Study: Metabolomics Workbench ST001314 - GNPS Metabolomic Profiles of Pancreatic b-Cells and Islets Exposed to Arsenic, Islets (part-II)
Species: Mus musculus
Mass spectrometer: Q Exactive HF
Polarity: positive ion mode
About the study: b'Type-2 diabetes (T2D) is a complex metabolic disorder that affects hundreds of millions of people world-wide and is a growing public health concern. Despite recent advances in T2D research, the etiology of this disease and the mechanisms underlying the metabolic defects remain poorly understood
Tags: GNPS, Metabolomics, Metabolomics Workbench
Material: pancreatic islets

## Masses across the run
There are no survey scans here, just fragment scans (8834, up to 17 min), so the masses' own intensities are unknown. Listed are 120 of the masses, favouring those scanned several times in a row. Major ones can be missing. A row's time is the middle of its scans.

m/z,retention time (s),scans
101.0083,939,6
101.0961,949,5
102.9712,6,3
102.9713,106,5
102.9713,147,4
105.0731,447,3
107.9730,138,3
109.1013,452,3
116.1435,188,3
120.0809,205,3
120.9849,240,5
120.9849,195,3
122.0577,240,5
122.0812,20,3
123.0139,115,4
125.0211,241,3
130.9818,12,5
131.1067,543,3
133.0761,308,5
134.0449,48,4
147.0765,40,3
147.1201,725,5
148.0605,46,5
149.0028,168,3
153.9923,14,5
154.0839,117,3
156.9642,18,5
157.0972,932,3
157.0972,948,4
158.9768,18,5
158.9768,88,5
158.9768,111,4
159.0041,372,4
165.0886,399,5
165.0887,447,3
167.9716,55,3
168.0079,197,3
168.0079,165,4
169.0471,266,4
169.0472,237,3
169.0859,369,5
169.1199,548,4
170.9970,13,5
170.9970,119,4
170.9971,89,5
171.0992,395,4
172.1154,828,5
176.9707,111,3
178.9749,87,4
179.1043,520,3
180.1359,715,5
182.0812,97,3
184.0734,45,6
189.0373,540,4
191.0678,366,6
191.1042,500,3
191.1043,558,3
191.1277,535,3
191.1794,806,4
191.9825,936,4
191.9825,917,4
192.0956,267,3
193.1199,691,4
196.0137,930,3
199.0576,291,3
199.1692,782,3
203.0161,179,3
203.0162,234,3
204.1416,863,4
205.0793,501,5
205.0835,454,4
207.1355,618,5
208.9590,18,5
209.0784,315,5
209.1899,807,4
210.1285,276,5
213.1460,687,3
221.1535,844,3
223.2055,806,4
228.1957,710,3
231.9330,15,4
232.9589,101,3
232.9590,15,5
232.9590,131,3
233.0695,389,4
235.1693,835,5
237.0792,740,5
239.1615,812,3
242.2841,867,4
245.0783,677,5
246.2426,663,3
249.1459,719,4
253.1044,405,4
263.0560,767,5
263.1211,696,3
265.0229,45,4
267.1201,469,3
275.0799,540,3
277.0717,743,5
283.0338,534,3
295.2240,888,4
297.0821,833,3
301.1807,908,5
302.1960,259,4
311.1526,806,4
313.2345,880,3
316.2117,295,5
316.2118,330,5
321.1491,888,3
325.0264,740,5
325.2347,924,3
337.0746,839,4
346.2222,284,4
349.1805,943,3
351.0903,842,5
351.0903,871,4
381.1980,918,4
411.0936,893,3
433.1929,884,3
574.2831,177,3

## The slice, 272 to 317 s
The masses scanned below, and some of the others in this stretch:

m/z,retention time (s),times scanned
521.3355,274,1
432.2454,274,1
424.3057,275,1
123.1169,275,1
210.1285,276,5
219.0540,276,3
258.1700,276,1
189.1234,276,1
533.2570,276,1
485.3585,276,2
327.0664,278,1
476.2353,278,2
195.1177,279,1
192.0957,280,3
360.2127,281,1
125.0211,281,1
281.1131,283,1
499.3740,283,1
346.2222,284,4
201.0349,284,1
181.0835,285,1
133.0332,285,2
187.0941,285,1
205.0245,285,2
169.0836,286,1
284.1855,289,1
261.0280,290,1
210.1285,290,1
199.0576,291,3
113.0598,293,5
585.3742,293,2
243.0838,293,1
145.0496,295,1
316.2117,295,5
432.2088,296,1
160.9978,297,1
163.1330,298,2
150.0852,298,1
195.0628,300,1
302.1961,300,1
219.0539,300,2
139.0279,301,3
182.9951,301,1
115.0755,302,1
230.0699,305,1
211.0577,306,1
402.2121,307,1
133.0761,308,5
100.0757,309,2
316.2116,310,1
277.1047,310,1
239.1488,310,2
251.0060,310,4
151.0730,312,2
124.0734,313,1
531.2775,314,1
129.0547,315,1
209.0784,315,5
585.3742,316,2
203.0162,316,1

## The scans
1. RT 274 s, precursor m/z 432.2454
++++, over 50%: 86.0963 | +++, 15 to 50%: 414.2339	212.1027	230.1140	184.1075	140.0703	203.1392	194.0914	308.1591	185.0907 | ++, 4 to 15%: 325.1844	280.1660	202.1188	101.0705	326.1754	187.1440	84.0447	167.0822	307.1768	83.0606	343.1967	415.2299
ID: Likely formula C18H33N5O7 ([M+H]+, ion C18H34N5O7+). Estimated probability 0.99.
Structure candidates for C18H33N5O7 [M+H]+, most likely first:
CC(C)CC(NC(=O)C(NC(=O)C(N)CCC(N)=O)C(C)O)C(=O)NC(C)C(=O)O (in silico) (0.13)
none of these (0.87)
Assigned peaks:
m/z 83.0606 C4H7N2+
m/z 84.0447 C4H6NO+
m/z 86.0963 C5H12N+
m/z 101.0705 C4H9N2O+
m/z 140.0703 C7H10NO2+
m/z 167.0822 C8H11N2O2+
m/z 184.1075 C8H14N3O2+
m/z 185.0907 C6H11N5O2+•
m/z 187.1440 C9H19N2O2+
m/z 194.0914 C9H12N3O2+
m/z 202.1188 C8H16N3O3+
m/z 203.1392 C9H19N2O3+
m/z 212.1027 C9H14N3O3+
m/z 230.1140 C9H16N3O4+
m/z 280.1660 C14H22N3O3+
m/z 307.1768 C15H23N4O3+
m/z 343.1967 C15H27N4O5+ (C3H7NO2 lost)
m/z 414.2339 C18H32N5O6+ (H2O lost)

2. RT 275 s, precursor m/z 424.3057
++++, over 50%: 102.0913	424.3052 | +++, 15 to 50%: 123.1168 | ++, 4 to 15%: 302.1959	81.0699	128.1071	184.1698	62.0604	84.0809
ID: The ion is C24H42NO5+. Estimated probability 0.99.
Assigned peaks:
m/z 62.0604 C2H8NO+
m/z 81.0699 C6H9+
m/z 84.0809 C5H10N+
m/z 102.0913 C5H12NO+
m/z 123.1168 C9H15+
m/z 128.1071 C7H14NO+
m/z 184.1698 C11H22NO+
m/z 302.1959 C15H28NO5+
m/z 424.3052 C24H42NO5+ precursor

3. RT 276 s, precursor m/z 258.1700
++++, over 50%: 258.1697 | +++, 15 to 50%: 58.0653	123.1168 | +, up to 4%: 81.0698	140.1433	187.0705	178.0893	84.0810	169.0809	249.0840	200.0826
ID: Likely formula C13H23NO4 ([M+H]+, ion C13H24NO4+). Estimated probability 0.98.
Structure candidates for C13H23NO4 [M+H]+, most likely first:
4-oxo-4-(2,2,6,6-tetramethylpiperidin-4-yl)oxybutanoic acid, CC1(C)CC(OC(=O)CCC(=O)O)CC(C)(C)N1 (0.39)
COC(=O)CC(=O)OC1CC(C)(C)NC(C)(C)C1 (0.07)
none of these (0.54)
Assigned peaks:
m/z 58.0653 C3H8N+
m/z 81.0698 C6H9+
m/z 84.0810 C5H10N+
m/z 123.1168 C9H15+
m/z 140.1433 C9H18N+
m/z 258.1697 C13H24NO4+ precursor

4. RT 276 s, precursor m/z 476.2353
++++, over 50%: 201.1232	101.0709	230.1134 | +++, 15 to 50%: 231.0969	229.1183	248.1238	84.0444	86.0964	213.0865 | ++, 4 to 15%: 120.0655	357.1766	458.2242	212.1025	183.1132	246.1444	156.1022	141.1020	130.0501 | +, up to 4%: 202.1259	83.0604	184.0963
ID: Likely formula C19H33N5O9 ([M+H]+, ion C19H34N5O9+). Estimated probability 1.00.
Assigned peaks:
m/z 84.0444 C4H6NO+
m/z 86.0964 C5H12N+
m/z 101.0709 C4H9N2O+
m/z 120.0655 C4H10NO3+
m/z 130.0501 C5H8NO3+
m/z 141.1020 C7H13N2O+
m/z 156.1022 C8H14NO2+
m/z 183.1132 C9H15N2O2+
m/z 201.1232 C9H17N2O3+
m/z 212.1025 C9H14N3O3+
m/z 213.0865 C9H13N2O4+
m/z 229.1183 C10H17N2O4+
m/z 230.1134 C9H16N3O4+
m/z 231.0969 C9H15N2O5+
m/z 246.1444 C10H20N3O4+
m/z 248.1238 C9H18N3O5+
m/z 357.1766 C15H25N4O6+
m/z 458.2242 C19H32N5O8+ (H2O lost)

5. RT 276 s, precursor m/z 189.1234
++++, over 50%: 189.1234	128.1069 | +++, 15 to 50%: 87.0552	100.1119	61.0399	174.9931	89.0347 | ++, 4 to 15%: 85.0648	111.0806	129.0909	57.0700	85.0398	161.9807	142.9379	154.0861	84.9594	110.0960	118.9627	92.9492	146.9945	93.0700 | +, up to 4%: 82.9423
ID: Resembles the [M+NH4]+ spectrum of prima-1 (O=C1C2CCN(CC2)C1(CO)CO, m/z 203.1390); the precursor differs by -CH2. Formula C8H13NO3, [M+NH4]+. Treat the relationship as a lead only.
Assigned peaks:
m/z 57.0700 C4H9+
m/z 85.0398 C3H5N2O+
m/z 85.0648 C5H9O+
m/z 87.0552 C3H7N2O+
m/z 89.0347 C2H5N2O2+
m/z 93.0700 C7H9+
m/z 100.1119 C6H14N+ (C2H3NO3 lost)
m/z 110.0960 C7H12N+ (CH5NO3 lost)
m/z 111.0806 C7H11O+ (CH6N2O2 lost)
m/z 128.1069 C7H14NO+ (CH3NO2 lost)
m/z 129.0909 C7H13O2+ (CH4N2O lost)
m/z 154.0861 C8H12NO2+ (H2O + NH3 lost)
m/z 189.1234 C8H17N2O3+ precursor

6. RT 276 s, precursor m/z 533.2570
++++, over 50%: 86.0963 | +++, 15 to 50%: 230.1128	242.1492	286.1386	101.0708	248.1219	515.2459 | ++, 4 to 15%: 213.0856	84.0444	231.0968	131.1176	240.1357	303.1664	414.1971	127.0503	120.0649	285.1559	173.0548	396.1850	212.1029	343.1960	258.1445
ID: Likely formula C21H36N6O10 ([M+H]+, ion C21H37N6O10+). Estimated probability 0.99. Likely class: Carboxylic acids and derivatives.
Structure candidates for C21H36N6O10 [M+H]+, most likely first:
CC(C)CC(NC(=O)C(CC(=O)O)NC(=O)CN)C(=O)NC(CCC(N)=O)C(=O)NC(C(=O)O)C(C)O (in silico) (0.11)
none of these (0.89)
Assigned peaks:
m/z 84.0444 C4H6NO+
m/z 86.0963 C5H12N+
m/z 101.0708 C4H9N2O+
m/z 120.0649 C4H10NO3+
m/z 127.0503 C5H7N2O2+
m/z 131.1176 C6H15N2O+
m/z 173.0548 C6H9N2O4+
m/z 212.1029 C9H14N3O3+
m/z 213.0856 C7H11N5O3+•
m/z 230.1128 C9H16N3O4+
m/z 231.0968 C9H15N2O5+
m/z 242.1492 C11H20N3O3+
m/z 258.1445 C11H20N3O4+
m/z 285.1559 C12H21N4O4+
m/z 286.1386 C12H20N3O5+
m/z 303.1664 C12H23N4O5+
m/z 343.1960 C14H31O9+
m/z 414.1971 C17H28N5O7+
m/z 515.2459 C21H35N6O9+ (H2O lost)

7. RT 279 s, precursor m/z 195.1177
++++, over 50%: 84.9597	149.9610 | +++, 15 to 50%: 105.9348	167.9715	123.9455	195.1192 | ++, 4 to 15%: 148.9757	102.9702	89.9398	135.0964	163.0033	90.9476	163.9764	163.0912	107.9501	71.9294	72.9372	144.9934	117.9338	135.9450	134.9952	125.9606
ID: Likely inorganic or metal-containing ion. Estimated probability 0.80.

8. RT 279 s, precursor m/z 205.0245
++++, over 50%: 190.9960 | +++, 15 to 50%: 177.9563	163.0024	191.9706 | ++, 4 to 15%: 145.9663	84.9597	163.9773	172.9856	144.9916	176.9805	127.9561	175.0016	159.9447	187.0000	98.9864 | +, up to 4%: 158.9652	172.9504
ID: Likely inorganic or metal-containing ion. Estimated probability 0.80.

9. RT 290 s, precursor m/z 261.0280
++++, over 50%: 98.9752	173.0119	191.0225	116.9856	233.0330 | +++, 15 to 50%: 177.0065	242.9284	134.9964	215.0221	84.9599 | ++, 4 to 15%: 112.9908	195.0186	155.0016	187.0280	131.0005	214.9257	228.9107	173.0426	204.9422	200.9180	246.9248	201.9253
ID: Likely calcium adduct ion: CaC8H13O7+. Estimated probability 0.82.

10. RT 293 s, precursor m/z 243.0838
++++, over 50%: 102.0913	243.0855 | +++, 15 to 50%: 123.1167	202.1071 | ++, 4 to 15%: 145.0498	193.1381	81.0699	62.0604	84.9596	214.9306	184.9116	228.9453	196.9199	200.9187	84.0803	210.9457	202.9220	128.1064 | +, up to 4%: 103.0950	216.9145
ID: Formula: undetermined. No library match.

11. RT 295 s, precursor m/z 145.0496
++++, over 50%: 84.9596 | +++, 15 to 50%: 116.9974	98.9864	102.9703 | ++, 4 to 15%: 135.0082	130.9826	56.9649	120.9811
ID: Best ion formula, uncertain: C6H9O4+. Some main peaks are unassigned, so the spectrum may be mixed.

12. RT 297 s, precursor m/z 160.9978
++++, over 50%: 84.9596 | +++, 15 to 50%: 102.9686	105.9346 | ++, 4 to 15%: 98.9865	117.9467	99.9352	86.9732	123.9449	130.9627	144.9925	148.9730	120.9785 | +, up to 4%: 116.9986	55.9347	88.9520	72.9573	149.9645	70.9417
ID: Likely inorganic or metal-containing ion. Estimated probability 0.80.

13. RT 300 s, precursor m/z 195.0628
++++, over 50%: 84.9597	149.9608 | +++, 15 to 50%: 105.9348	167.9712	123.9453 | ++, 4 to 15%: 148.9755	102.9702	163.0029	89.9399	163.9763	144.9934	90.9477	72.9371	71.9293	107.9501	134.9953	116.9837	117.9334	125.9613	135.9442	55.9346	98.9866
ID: Likely inorganic or metal-containing ion. Estimated probability 0.80.

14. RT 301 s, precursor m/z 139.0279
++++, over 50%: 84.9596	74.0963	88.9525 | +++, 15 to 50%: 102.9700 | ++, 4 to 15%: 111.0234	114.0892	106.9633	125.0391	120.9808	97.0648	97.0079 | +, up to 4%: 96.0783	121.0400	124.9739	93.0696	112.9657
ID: Formula: undetermined. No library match.

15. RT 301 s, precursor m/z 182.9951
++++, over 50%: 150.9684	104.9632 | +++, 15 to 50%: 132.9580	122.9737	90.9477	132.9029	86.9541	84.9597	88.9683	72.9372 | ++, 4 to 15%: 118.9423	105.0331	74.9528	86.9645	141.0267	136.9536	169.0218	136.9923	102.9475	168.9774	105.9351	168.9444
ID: Likely inorganic or metal-containing ion. Estimated probability 0.80.

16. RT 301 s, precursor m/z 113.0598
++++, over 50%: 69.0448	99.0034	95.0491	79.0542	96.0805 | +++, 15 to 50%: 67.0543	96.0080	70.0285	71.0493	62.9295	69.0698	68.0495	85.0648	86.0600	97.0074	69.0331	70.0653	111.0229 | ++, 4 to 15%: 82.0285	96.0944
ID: Precursor loses H2O to 95.0491, C2H2O to 71.0493, CO2 to 69.0698, CH2O2 to 67.0543. Formula: undetermined. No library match.

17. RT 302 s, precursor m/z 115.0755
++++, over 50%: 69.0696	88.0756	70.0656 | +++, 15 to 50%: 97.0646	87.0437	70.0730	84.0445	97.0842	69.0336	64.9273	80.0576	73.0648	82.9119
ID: Precursor loses H2O to 97.0646, C2H4 to 87.0437, CH2O2 to 69.0696, C2H6O to 69.0336. Formula: undetermined. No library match.

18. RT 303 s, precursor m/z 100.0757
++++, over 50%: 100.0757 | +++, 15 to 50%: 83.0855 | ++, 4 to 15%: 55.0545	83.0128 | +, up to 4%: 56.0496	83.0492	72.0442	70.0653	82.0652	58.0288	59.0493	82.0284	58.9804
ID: The ion is C5H10NO+.

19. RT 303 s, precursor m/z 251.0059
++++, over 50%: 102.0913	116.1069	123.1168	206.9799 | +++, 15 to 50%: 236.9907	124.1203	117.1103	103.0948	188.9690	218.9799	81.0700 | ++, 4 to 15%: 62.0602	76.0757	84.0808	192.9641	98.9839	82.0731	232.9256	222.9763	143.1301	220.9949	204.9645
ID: Likely inorganic or metal-containing ion. This scan alone may not settle the call. Estimated probability 0.78.

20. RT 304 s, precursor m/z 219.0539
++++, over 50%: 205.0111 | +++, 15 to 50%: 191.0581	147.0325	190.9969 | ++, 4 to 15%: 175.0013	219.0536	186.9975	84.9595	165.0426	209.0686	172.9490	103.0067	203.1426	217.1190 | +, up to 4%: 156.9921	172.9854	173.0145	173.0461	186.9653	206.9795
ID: Likely calcium adduct ion: CaC7H15O5+. This scan alone may not settle the call. Estimated probability 0.75.

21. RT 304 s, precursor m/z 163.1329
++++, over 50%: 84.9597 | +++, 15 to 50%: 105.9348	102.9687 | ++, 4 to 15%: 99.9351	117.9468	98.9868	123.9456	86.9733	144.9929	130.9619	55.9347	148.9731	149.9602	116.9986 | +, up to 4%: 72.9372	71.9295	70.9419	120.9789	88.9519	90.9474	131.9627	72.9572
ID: Likely inorganic or metal-containing ion. Estimated probability 0.80.

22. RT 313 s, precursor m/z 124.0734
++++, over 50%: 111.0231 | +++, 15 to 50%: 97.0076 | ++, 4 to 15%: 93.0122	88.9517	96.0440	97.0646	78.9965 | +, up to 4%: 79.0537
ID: Formula: undetermined. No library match.

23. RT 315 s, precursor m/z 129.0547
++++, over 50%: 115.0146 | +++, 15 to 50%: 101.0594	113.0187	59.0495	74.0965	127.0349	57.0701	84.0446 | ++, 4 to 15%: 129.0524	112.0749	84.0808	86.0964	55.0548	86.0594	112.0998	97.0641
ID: Best ion formula, uncertain: C6H9O3+. Some main peaks are unassigned, so the spectrum may be mixed.

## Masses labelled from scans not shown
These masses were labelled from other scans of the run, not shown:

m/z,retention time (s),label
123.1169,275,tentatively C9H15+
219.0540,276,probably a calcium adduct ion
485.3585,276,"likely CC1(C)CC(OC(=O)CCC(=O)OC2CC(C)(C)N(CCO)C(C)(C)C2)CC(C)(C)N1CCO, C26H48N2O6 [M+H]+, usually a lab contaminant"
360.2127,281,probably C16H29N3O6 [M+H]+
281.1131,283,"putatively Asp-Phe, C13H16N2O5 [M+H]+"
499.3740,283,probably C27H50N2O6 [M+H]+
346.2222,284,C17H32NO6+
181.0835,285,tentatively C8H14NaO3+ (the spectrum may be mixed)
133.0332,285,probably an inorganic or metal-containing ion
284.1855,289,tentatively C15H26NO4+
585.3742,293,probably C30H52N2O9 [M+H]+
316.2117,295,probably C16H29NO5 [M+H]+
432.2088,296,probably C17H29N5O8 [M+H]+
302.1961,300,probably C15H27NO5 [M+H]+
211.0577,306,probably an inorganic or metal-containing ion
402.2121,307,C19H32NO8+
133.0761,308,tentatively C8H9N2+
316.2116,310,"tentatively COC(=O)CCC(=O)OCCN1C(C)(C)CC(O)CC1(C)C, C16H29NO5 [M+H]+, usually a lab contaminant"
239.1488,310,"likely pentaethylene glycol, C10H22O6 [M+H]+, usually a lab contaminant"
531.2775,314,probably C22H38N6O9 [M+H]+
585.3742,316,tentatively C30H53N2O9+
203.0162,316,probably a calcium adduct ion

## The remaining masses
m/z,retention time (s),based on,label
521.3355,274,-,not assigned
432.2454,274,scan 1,probably C18H33N5O7 [M+H]+
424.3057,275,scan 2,C24H42NO5+
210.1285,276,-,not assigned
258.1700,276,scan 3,probably C13H23NO4 [M+H]+
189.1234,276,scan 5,probably C8H13NO3 [M+NH4]+
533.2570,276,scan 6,probably C21H36N6O10 [M+H]+
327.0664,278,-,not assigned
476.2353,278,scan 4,probably C19H33N5O9 [M+H]+
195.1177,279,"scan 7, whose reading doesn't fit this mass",not assigned
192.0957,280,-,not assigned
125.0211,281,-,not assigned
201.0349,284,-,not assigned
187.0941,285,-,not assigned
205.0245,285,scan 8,probably an inorganic or metal-containing ion
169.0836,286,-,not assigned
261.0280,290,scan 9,probably a calcium adduct ion
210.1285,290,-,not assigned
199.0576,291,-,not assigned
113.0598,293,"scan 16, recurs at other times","not assigned (perhaps background, or a peak's tail)"
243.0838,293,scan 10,not assigned
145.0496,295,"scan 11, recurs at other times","tentatively C6H9O4+ (the spectrum may be mixed) (perhaps background, or a peak's tail)"
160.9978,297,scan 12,probably an inorganic or metal-containing ion
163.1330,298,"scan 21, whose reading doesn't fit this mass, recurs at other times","not assigned (perhaps background, or a peak's tail)"
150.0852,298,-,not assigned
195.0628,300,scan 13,probably an inorganic or metal-containing ion
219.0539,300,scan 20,probably a calcium adduct ion
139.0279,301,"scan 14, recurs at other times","not assigned (perhaps background, or a peak's tail)"
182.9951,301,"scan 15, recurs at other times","probably an inorganic or metal-containing ion (perhaps background, or a peak's tail)"
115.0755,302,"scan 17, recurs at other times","not assigned (perhaps background, or a peak's tail)"
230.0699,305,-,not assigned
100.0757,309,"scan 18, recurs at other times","probably C5H10NO+ (perhaps background, or a peak's tail)"
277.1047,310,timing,"probably [M+K]+ of the molecule that gives 239.1488 (likely pentaethylene glycol), usually a lab contaminant"
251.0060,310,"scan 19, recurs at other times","probably an inorganic or metal-containing ion (perhaps background, or a peak's tail)"
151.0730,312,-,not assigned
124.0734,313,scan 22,not assigned
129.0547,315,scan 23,tentatively C6H9O3+ (the spectrum may be mixed)
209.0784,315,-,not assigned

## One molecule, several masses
- At 310 s, 2 masses probably come from one molecule, likely pentaethylene glycol (C10H22O6), usually a lab contaminant: 239.1488 [M+H]+ and 277.1047 [M+K]+.